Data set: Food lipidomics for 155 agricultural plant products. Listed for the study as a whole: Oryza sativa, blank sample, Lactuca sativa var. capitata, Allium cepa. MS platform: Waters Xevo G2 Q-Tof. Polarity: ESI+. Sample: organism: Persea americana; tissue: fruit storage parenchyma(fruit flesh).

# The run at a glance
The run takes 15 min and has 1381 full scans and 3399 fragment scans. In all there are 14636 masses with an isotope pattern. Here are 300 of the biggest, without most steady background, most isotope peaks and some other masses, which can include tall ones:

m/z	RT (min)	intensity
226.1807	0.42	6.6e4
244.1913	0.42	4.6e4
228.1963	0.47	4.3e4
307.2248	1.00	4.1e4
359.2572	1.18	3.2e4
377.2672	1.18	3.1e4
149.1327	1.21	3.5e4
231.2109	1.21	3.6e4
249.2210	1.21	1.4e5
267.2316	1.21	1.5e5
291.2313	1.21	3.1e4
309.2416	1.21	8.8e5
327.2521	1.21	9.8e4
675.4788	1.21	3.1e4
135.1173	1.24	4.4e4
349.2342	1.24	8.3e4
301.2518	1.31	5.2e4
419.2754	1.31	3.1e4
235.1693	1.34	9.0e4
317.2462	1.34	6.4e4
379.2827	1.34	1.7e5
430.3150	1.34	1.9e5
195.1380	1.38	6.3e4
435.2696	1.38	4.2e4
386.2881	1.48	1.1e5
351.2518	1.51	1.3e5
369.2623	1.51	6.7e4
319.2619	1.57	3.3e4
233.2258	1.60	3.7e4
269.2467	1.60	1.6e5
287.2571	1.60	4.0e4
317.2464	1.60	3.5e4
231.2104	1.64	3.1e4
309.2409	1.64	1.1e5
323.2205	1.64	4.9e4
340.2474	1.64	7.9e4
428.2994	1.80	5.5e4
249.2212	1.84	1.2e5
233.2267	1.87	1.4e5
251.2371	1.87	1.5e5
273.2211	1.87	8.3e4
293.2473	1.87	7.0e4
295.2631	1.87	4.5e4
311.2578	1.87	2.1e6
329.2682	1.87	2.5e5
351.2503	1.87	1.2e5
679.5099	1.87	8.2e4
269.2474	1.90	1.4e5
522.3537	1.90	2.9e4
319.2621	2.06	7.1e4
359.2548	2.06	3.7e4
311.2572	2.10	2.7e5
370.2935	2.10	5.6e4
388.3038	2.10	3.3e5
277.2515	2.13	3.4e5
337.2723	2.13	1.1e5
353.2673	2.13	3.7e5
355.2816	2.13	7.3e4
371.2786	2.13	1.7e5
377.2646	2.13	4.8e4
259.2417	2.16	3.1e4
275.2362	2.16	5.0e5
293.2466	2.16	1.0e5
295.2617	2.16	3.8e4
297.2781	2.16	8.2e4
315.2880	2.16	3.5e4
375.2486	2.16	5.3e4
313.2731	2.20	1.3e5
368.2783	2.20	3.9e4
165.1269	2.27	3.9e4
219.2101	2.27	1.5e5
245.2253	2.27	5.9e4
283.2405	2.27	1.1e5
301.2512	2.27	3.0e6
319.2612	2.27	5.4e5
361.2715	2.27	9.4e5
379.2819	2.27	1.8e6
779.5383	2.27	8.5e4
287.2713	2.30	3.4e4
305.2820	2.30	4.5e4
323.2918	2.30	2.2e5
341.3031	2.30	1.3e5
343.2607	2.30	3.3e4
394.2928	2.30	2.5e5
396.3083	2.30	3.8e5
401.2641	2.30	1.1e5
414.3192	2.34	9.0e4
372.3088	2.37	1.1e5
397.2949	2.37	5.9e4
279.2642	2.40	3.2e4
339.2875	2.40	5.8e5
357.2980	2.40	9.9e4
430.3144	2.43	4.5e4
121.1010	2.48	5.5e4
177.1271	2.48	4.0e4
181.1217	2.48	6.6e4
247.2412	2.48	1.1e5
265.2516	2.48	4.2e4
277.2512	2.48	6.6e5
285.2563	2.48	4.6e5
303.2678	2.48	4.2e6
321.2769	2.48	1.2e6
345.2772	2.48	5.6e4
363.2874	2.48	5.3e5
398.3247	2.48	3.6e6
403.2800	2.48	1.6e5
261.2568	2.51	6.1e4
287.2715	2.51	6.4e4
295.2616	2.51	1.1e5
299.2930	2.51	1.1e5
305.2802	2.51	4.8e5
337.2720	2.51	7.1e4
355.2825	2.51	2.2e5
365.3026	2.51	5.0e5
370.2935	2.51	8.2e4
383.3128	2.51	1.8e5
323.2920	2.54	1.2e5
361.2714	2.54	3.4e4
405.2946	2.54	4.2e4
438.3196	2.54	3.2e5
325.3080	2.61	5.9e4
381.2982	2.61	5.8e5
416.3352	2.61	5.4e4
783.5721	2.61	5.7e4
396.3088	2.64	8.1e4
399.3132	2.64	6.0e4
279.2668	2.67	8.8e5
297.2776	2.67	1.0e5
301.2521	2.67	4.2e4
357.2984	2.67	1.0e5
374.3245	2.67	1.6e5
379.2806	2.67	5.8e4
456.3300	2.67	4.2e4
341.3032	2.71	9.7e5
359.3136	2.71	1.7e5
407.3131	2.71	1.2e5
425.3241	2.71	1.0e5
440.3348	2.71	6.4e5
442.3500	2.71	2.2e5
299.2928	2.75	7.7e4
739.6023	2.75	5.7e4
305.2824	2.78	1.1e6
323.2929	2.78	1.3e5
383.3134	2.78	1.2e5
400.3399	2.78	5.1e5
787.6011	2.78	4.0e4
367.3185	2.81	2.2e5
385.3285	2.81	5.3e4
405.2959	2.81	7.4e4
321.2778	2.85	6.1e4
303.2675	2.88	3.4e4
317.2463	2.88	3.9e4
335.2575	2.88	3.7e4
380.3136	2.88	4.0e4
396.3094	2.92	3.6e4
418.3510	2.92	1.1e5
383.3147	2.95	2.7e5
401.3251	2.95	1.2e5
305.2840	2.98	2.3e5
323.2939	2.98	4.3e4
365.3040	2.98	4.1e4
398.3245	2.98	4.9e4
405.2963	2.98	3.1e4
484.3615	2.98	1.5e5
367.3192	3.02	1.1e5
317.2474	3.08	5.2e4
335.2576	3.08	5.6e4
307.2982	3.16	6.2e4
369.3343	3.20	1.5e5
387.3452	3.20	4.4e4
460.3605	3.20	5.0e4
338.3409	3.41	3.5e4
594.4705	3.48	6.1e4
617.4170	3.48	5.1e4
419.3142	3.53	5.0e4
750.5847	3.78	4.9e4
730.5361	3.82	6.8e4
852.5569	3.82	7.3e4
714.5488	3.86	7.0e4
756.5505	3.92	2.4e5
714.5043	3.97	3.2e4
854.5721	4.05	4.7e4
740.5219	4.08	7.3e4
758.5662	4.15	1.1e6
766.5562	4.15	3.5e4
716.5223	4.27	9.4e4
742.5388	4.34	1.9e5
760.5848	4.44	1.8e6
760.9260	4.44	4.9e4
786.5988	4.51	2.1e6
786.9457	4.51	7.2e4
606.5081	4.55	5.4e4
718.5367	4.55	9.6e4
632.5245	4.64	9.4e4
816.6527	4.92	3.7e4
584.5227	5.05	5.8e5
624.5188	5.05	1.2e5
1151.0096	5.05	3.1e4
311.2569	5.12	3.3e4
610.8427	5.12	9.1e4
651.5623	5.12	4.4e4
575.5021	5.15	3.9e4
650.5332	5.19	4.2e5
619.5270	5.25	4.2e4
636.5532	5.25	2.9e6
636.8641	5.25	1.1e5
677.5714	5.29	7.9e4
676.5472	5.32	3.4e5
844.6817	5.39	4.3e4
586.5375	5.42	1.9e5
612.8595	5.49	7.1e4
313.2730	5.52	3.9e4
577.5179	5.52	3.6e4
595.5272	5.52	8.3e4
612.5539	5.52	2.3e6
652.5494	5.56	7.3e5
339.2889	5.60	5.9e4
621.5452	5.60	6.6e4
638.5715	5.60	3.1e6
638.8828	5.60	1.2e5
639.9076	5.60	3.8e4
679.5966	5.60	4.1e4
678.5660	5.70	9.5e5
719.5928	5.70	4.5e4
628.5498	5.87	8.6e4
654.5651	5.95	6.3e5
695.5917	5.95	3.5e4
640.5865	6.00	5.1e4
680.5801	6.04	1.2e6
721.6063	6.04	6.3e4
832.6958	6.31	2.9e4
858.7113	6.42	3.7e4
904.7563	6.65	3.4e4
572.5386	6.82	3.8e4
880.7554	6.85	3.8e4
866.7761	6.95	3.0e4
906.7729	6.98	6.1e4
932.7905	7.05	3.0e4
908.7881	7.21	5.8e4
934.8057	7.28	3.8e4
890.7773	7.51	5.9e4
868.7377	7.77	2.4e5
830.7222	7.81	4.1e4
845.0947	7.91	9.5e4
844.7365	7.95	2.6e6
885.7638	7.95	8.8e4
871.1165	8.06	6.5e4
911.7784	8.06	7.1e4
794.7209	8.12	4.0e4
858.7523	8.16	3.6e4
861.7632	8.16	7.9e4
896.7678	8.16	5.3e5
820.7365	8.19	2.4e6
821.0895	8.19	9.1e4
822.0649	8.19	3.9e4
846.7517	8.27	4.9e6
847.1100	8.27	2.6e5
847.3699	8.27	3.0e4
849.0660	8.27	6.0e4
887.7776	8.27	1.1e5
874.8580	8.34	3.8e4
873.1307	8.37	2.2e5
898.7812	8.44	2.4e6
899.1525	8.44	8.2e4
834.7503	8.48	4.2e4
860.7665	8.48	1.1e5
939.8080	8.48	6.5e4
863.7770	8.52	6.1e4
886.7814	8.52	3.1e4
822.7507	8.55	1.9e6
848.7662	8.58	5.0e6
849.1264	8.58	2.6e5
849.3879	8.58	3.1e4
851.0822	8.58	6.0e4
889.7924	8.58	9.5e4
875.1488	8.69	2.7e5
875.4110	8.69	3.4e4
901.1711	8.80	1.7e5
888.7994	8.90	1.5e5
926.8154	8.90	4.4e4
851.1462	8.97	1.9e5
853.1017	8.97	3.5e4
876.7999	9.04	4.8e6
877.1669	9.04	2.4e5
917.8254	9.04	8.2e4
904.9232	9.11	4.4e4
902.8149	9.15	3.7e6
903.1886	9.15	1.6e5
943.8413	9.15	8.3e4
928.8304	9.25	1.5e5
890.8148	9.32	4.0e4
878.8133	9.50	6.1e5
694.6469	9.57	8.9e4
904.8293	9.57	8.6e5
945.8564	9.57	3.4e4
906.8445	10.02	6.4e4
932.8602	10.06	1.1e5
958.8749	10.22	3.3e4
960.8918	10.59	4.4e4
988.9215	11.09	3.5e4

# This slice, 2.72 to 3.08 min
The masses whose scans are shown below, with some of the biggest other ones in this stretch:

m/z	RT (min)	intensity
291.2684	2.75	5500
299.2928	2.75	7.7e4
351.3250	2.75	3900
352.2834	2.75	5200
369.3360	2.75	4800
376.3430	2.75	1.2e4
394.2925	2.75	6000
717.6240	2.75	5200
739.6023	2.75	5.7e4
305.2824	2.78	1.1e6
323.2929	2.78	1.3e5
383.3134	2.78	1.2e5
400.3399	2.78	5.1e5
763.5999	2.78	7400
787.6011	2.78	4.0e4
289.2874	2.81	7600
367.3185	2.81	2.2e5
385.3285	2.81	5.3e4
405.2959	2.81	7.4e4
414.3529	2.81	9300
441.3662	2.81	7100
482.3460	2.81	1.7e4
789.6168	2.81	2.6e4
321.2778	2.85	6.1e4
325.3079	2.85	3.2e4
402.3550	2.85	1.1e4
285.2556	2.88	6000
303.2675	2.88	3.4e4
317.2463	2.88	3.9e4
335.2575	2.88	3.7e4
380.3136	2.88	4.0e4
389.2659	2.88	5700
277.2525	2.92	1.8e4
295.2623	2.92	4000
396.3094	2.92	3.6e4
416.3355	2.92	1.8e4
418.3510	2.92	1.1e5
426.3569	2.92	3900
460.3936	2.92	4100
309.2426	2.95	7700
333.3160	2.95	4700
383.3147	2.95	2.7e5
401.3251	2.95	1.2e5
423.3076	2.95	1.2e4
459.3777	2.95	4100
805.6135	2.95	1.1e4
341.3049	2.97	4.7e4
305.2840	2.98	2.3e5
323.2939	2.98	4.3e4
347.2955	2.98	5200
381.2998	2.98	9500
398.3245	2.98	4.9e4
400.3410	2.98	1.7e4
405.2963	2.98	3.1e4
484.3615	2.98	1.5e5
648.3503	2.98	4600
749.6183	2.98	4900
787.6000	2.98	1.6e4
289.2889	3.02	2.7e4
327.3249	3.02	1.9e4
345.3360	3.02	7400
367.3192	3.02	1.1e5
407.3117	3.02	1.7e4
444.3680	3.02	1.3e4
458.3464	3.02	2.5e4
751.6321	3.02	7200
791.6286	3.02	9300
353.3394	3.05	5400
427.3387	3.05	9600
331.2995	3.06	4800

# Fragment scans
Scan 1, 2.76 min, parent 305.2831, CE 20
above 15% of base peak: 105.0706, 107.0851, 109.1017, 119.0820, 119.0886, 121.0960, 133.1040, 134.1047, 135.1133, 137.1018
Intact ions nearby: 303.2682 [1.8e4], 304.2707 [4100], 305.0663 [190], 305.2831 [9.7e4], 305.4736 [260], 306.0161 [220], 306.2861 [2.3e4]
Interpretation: Best ion formula, uncertain: C21H37O+. Much of the strong signal is not assigned to this ion.

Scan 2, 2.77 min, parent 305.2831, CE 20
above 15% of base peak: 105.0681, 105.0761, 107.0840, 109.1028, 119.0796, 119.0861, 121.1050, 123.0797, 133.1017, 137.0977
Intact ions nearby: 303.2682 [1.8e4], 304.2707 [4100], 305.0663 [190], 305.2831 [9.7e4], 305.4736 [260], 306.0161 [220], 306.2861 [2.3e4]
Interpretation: Best ion formula, uncertain: C21H37O+. A better scan would help confirm this. Much of the strong signal is not assigned to this ion.

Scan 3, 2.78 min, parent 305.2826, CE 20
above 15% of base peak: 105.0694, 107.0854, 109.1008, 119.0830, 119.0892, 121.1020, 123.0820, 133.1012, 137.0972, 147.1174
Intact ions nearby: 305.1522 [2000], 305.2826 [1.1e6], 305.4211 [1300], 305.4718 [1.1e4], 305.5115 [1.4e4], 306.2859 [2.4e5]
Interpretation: Best ion formula, uncertain: C21H37O+. A better scan would help confirm this. Confidence 0.79.
Annotated peaks:
105.0694: C8H9+
107.0854: C8H11+
109.1008: C8H13+
133.1012: C10H13+
137.0972: C9H13O+
147.1174: C11H15+

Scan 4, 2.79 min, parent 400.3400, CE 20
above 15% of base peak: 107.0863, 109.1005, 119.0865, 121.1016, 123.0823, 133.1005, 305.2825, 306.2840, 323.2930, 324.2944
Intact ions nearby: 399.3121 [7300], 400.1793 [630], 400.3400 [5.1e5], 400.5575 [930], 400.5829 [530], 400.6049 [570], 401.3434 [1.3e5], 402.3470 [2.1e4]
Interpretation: C23H46NO4+; most likely C23H42O4 as [M+NH4]+. No structure assigned. Confidence 0.97.
Annotated peaks:
107.0863: C8H11+
109.1005: C8H13+
119.0865: C9H11+
133.1005: C10H13+
305.2825: C21H37O+
323.2930: C21H39O2+

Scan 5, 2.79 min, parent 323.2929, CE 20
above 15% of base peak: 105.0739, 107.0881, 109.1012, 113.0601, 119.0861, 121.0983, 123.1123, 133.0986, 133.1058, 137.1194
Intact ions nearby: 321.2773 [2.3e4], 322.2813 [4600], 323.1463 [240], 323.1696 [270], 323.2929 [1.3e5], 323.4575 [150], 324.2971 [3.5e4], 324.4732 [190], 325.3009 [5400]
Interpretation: Appears at about the same time as scan 4, whose fragments include this mass, so it may be a piece broken off in the ion source. Without that clue: Best ion formula, uncertain: C21H39O2+. Much of the strong signal is not assigned to this ion.

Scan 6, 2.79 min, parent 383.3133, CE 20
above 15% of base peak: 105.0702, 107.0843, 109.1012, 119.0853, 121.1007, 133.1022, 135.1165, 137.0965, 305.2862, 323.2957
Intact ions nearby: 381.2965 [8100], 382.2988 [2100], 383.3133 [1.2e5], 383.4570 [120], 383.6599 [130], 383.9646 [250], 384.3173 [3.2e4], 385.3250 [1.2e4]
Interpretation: Comes out with scan 4, and the two masses fit one molecule, C23H42O4, as [M+NH4]+ there and [M+H]+ here. The ion is then C23H43O4+.
Annotated peaks:
105.0702: C8H9+
109.1012: C8H13+
119.0853: C9H11+
133.1022: C10H13+
137.0965: C9H13O+
323.2957: C21H39O2+
Chance of each structure for C23H42O4 [M+H]+:
[(E,2S)-2-hydroxy-4-oxohenicos-12-enyl] acetate, CCCCCCCCC=CCCCCCCCC(=O)CC(O)COC(C)=O (0.17)
other (0.83)

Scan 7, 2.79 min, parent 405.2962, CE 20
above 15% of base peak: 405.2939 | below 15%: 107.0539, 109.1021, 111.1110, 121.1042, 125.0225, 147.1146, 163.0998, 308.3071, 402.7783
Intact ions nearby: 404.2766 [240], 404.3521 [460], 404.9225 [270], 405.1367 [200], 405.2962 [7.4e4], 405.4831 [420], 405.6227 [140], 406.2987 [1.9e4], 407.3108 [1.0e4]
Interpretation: Small ions: 109.1021 C8H13+.

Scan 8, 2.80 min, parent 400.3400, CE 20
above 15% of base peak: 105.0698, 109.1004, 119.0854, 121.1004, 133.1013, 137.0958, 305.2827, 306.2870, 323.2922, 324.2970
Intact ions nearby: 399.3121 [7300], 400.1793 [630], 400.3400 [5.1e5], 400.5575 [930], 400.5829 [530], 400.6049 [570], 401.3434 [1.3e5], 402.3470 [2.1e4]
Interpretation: C23H46NO4+; most likely C23H42O4 as [M+NH4]+. No structure assigned. Confidence 0.98.
Annotated peaks:
105.0698: C8H9+
109.1004: C8H13+
119.0854: C9H11+
133.1013: C10H13+
137.0958: C9H13O+
305.2827: C21H37O+

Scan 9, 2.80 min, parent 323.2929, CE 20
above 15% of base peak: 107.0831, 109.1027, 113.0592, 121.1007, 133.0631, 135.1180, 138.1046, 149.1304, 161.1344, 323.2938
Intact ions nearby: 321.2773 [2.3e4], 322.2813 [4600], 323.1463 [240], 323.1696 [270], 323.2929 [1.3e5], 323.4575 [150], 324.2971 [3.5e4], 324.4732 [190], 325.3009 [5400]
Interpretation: Comes out with scan 4, which has this ion among its fragments, so it may be a piece broken off in the ion source. Going by this scan only: Best ion formula, uncertain: C21H39O2+. A better scan would help confirm this. Much of the strong signal is not assigned to this ion.

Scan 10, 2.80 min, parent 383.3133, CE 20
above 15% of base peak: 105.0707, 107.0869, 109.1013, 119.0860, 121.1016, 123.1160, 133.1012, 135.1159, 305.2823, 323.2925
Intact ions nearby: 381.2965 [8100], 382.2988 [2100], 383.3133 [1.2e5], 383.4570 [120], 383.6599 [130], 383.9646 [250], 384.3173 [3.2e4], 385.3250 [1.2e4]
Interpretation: Appears at about the same time as scan 4, and the two masses fit one molecule, C23H42O4, as [M+NH4]+ there and [M+H]+ here. So this ion is probably C23H43O4+.
Annotated peaks:
105.0707: C8H9+
109.1013: C8H13+
119.0860: C9H11+
133.1012: C10H13+
305.2823: C21H37O+
323.2925: C21H39O2+
Chance of each structure for C23H42O4 [M+H]+:
[(E,2S)-2-hydroxy-4-oxohenicos-12-enyl] acetate, CCCCCCCCC=CCCCCCCCC(=O)CC(O)COC(C)=O (0.17)
other (0.83)

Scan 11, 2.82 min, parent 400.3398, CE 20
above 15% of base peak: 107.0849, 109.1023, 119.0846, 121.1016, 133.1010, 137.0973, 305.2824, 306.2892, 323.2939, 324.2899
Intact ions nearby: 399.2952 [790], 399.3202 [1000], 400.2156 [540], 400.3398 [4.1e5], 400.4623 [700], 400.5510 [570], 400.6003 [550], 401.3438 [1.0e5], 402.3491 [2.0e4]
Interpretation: The ion is C23H46NO4+. Confidence 1.00.
Annotated peaks:
107.0849: C8H11+
119.0846: C9H11+
133.1010: C10H13+
305.2824: C21H37O+
323.2939: C21H39O2+
324.2899: C20H38NO2+

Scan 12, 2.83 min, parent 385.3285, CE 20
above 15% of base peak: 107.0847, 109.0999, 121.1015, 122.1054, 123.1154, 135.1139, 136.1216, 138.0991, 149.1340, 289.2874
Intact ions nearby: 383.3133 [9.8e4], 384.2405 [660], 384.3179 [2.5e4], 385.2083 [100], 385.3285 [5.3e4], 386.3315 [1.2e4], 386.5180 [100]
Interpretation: Best ion formula, uncertain: C23H45O4+.

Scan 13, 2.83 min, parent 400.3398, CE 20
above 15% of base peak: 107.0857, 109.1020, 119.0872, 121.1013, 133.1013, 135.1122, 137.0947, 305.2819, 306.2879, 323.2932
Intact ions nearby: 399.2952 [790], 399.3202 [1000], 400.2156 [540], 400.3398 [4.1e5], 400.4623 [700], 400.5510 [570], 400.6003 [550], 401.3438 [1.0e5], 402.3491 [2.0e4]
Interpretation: C23H46NO4+; most likely C23H42O4 as [M+NH4]+. No structure assigned. Confidence 0.96.
Annotated peaks:
107.0857: C8H11+
109.1020: C8H13+
133.1013: C10H13+
305.2819: C21H37O+
323.2932: C21H39O2+

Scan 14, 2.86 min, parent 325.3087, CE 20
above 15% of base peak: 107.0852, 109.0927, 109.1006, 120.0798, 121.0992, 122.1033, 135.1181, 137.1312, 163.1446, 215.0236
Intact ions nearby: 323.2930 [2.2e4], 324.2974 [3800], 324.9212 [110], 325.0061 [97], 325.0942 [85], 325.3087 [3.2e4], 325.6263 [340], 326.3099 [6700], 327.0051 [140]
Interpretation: Small ions: 109.1006 C8H13+, 107.0852 C8H11+.

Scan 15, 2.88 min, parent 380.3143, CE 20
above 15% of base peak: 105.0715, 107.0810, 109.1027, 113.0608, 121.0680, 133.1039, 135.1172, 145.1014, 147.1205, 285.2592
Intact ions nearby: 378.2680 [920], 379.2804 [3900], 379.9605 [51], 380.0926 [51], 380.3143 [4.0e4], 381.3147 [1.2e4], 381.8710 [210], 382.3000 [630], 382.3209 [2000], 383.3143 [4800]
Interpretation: Best ion formula, uncertain: C23H42NO3+. Much of the strong signal is not assigned to this ion.

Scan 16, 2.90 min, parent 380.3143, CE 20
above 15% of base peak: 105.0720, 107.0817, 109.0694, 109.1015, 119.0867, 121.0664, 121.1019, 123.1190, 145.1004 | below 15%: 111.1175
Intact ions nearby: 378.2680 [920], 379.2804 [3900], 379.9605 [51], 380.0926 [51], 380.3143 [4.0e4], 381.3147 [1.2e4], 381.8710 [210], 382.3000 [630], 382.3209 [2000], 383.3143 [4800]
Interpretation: The ion is C23H42NO3+. Much of the strong signal is not assigned to this ion.

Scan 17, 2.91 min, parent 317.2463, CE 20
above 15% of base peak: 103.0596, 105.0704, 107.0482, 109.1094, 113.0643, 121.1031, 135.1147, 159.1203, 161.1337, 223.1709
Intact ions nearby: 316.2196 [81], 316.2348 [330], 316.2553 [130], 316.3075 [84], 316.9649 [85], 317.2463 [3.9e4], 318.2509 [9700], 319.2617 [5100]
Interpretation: The ion is C21H33O2+. Much of the strong signal is not assigned to this ion.

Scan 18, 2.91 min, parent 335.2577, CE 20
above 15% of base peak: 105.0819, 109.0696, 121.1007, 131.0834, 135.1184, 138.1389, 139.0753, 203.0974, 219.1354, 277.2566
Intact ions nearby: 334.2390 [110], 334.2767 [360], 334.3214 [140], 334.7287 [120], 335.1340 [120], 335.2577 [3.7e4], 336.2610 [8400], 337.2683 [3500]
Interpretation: Best ion formula, uncertain: C21H35O3+. Much of the strong signal is not assigned to this ion.

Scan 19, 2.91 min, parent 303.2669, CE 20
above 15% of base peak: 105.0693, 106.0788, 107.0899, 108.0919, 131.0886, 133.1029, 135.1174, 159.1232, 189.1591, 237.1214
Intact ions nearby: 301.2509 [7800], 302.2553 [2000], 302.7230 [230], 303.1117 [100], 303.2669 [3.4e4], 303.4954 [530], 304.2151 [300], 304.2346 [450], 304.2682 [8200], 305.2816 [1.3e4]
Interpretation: The ion is C21H35O+. Another ion of the same compound would help confirm this. Much of the strong signal is not assigned to this ion.

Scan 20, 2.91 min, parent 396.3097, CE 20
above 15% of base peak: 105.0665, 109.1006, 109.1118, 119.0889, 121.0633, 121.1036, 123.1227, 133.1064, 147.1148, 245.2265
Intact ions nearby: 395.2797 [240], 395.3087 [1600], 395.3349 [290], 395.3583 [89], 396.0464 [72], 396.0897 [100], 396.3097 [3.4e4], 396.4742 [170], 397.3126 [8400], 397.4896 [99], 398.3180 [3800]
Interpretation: Best ion formula, uncertain: C23H42NO4+. Much of the strong signal is not assigned to this ion.

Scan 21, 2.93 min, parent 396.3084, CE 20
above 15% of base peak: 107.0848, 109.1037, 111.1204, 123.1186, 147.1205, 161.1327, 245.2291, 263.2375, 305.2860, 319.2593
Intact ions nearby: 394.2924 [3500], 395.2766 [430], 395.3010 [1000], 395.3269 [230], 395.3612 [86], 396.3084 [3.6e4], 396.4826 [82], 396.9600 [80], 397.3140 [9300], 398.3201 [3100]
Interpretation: Best ion formula, uncertain: C23H42NO4+. Much of the strong signal is not assigned to this ion.

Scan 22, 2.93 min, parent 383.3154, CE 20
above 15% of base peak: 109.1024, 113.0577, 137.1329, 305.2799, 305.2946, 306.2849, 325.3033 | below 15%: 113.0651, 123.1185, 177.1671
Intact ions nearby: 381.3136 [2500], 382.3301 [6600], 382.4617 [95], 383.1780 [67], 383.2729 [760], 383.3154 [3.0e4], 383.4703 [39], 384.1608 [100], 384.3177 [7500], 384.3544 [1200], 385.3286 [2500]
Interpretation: Best ion formula, uncertain: C23H43O4+. A better scan would help confirm this. Much of the strong signal is not assigned to this ion.

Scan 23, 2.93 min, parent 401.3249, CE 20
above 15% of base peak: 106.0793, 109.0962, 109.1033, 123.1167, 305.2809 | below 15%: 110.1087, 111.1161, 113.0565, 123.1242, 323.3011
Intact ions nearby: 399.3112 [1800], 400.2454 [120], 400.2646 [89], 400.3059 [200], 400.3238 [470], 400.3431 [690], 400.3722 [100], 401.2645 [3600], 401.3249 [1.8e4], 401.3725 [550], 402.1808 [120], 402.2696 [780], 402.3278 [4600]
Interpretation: Small ions: 111.1161 C8H15+.

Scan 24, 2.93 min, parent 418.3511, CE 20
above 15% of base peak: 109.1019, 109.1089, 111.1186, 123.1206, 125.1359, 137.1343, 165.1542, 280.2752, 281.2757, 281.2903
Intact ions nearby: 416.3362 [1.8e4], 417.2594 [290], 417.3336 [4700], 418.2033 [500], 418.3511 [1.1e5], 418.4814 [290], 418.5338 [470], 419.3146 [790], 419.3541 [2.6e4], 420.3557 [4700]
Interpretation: Small ions: 109.1019 C8H13+.

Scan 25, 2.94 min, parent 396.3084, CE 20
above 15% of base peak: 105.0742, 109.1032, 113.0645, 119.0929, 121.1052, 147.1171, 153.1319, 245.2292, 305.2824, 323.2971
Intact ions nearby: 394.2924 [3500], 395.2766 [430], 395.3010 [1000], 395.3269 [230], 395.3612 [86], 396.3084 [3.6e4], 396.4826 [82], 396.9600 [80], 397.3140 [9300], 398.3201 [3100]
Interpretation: Best ion formula, uncertain: C23H42NO4+. Much of the strong signal is not assigned to this ion.

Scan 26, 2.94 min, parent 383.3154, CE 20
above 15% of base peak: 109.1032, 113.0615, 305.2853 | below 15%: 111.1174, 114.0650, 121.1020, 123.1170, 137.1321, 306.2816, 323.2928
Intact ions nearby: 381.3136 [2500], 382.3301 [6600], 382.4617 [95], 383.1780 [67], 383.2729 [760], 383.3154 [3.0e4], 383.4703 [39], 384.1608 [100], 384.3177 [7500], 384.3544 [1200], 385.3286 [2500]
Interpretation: Small ions: 137.1321 C10H17+, 111.1174 C8H15+.

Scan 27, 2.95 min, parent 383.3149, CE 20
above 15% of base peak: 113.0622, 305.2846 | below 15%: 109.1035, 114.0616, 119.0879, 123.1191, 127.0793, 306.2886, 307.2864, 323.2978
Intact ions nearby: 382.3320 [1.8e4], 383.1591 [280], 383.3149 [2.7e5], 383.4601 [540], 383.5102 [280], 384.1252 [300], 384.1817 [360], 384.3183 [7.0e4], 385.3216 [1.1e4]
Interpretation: Best ion formula, uncertain: C23H43O4+. Another ion of the same compound would help confirm this. Much of the strong signal is not assigned to this ion.

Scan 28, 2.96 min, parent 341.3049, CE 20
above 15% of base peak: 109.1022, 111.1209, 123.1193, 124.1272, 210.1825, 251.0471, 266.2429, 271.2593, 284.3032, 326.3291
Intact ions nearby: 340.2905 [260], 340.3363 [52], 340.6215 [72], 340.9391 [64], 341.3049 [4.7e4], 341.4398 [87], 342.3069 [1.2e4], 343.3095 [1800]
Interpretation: Best ion formula, uncertain: C21H41O3+. Much of the strong signal is not assigned to this ion.

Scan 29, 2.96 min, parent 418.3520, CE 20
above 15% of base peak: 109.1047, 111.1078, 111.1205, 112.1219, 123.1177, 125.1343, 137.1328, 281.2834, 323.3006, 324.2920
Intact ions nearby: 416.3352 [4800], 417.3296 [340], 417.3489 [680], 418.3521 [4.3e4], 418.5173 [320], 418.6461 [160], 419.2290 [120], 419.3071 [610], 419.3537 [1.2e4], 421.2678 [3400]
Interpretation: Small ions: 137.1328 C10H17+.

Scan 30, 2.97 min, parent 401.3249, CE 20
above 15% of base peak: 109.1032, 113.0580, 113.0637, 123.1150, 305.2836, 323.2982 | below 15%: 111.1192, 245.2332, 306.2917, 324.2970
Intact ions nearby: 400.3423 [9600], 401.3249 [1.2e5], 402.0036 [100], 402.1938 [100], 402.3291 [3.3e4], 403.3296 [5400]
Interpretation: Best ion formula, uncertain: C23H45O5+. Much of the strong signal is not assigned to this ion.

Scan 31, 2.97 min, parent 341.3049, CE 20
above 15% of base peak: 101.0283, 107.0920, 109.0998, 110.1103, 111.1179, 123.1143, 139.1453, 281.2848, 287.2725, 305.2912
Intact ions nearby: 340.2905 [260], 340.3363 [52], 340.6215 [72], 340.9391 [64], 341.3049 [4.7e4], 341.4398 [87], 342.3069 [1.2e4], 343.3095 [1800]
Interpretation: Best ion formula, uncertain: C21H41O3+. A better scan would help confirm this. Much of the strong signal is not assigned to this ion.

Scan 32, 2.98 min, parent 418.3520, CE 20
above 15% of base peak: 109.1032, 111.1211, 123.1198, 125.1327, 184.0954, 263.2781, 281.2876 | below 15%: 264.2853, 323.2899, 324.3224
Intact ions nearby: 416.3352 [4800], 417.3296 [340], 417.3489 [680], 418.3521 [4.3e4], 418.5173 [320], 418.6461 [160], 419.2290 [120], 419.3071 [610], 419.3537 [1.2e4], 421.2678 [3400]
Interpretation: Best ion formula, uncertain: C23H48NO5+. Another ion of the same compound would help confirm this. Much of the strong signal is not assigned to this ion.

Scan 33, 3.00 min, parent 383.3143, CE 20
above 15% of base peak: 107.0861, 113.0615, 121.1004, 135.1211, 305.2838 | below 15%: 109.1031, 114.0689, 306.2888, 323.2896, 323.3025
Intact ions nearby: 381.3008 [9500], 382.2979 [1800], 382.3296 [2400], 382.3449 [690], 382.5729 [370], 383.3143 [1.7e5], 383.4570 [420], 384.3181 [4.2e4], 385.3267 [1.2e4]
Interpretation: Elutes with scan 30, and together they fit one molecule, C23H44O5, as [M+H]+ there and [M+H-H2O]+ here. That would make the ion C23H43O4+.

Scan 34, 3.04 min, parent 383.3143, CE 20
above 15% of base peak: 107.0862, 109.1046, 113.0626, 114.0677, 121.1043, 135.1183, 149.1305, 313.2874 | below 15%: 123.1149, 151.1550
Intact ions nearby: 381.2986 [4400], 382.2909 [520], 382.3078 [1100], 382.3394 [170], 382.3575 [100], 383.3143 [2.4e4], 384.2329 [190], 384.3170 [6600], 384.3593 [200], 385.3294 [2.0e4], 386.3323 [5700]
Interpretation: Comes out with scan 30, and the two masses fit one molecule, C23H44O5, as [M+H]+ there and [M+H-H2O]+ here. The ion is then C23H43O4+.

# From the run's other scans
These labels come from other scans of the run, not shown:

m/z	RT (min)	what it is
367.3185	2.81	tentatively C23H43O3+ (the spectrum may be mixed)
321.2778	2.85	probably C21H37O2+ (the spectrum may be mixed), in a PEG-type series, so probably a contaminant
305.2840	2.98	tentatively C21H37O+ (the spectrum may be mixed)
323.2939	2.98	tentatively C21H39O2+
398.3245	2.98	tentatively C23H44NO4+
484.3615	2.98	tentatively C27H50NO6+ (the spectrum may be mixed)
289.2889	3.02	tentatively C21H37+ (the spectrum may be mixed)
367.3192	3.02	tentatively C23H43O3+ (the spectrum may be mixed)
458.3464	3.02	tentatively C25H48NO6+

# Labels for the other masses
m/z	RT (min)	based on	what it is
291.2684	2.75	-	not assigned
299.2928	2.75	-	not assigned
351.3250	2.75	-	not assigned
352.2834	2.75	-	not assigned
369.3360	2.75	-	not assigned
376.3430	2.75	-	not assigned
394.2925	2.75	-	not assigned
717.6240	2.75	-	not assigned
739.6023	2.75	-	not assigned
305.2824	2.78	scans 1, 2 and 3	tentatively C21H37O+ (the spectrum may be mixed)
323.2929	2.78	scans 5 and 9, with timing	C21H39O2+, probably an in-source fragment of the molecule that gives 400.3399 (C23H42O4)
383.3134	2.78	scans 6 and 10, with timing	probably [M+H]+ of the molecule that gives 400.3399 (C23H42O4)
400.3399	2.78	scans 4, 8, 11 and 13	probably C23H42O4 [M+NH4]+
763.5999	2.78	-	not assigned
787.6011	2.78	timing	probably [2M+Na]+ of the molecule that gives 400.3399 (C23H42O4)
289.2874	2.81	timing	probably an in-source fragment of the molecule that gives 385.3285 (tentatively C23H45O4+)
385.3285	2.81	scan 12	tentatively C23H45O4+
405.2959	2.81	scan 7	not assigned
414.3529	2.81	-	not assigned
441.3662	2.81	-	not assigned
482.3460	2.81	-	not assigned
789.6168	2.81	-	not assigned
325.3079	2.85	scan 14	not assigned
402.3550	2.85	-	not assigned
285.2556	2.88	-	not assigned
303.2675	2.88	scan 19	probably C21H35O+ (the spectrum may be mixed)
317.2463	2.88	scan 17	probably C21H33O2+ (the spectrum may be mixed)
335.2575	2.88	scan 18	tentatively C21H35O3+ (the spectrum may be mixed)
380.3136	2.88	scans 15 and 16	tentatively C23H42NO3+ (the spectrum may be mixed)
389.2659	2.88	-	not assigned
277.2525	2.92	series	probably a PEG-type polymer or detergent, one of a series with steps of C2H4O
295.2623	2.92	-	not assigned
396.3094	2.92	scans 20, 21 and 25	tentatively C23H42NO4+ (the spectrum may be mixed)
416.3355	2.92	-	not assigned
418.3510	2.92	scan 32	tentatively C23H48NO5+ (the spectrum may be mixed)
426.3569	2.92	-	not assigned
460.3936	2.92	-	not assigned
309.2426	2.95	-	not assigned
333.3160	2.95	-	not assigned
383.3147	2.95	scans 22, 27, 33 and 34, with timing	probably [M+H-H2O]+ of the molecule that gives 401.3251 (tentatively C23H44O5)
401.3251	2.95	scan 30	tentatively C23H45O5+ (the spectrum may be mixed), which with 423.3076 and 383.3147 fits [M+H]+ of C23H44O5
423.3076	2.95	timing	probably [M+Na]+ of the molecule that gives 401.3251 (tentatively C23H44O5)
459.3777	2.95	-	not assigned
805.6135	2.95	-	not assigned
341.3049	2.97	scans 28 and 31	tentatively C21H41O3+ (the spectrum may be mixed)
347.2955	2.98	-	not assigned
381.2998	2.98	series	probably a PEG-type polymer or detergent, one of a series with steps of C2H4O
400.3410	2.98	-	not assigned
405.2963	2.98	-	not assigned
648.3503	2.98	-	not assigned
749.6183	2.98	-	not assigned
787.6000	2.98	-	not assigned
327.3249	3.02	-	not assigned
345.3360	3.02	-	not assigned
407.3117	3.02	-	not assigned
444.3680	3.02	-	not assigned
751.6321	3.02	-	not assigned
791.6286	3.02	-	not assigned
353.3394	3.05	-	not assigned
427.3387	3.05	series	probably a PEG-type polymer or detergent, one of a series with steps of C2H4O
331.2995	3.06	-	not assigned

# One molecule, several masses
- At 2.78 min, 4 masses probably come from one molecule, C23H42O4: 400.3399 [M+NH4]+, 383.3134 [M+H]+, 787.6011 [2M+Na]+ and 323.2929 fragment.
- At 2.95 min, 3 masses probably come from one molecule, C23H44O5: 401.3251 [M+H]+, 423.3076 [M+Na]+ and 383.3147 [M+H-H2O]+.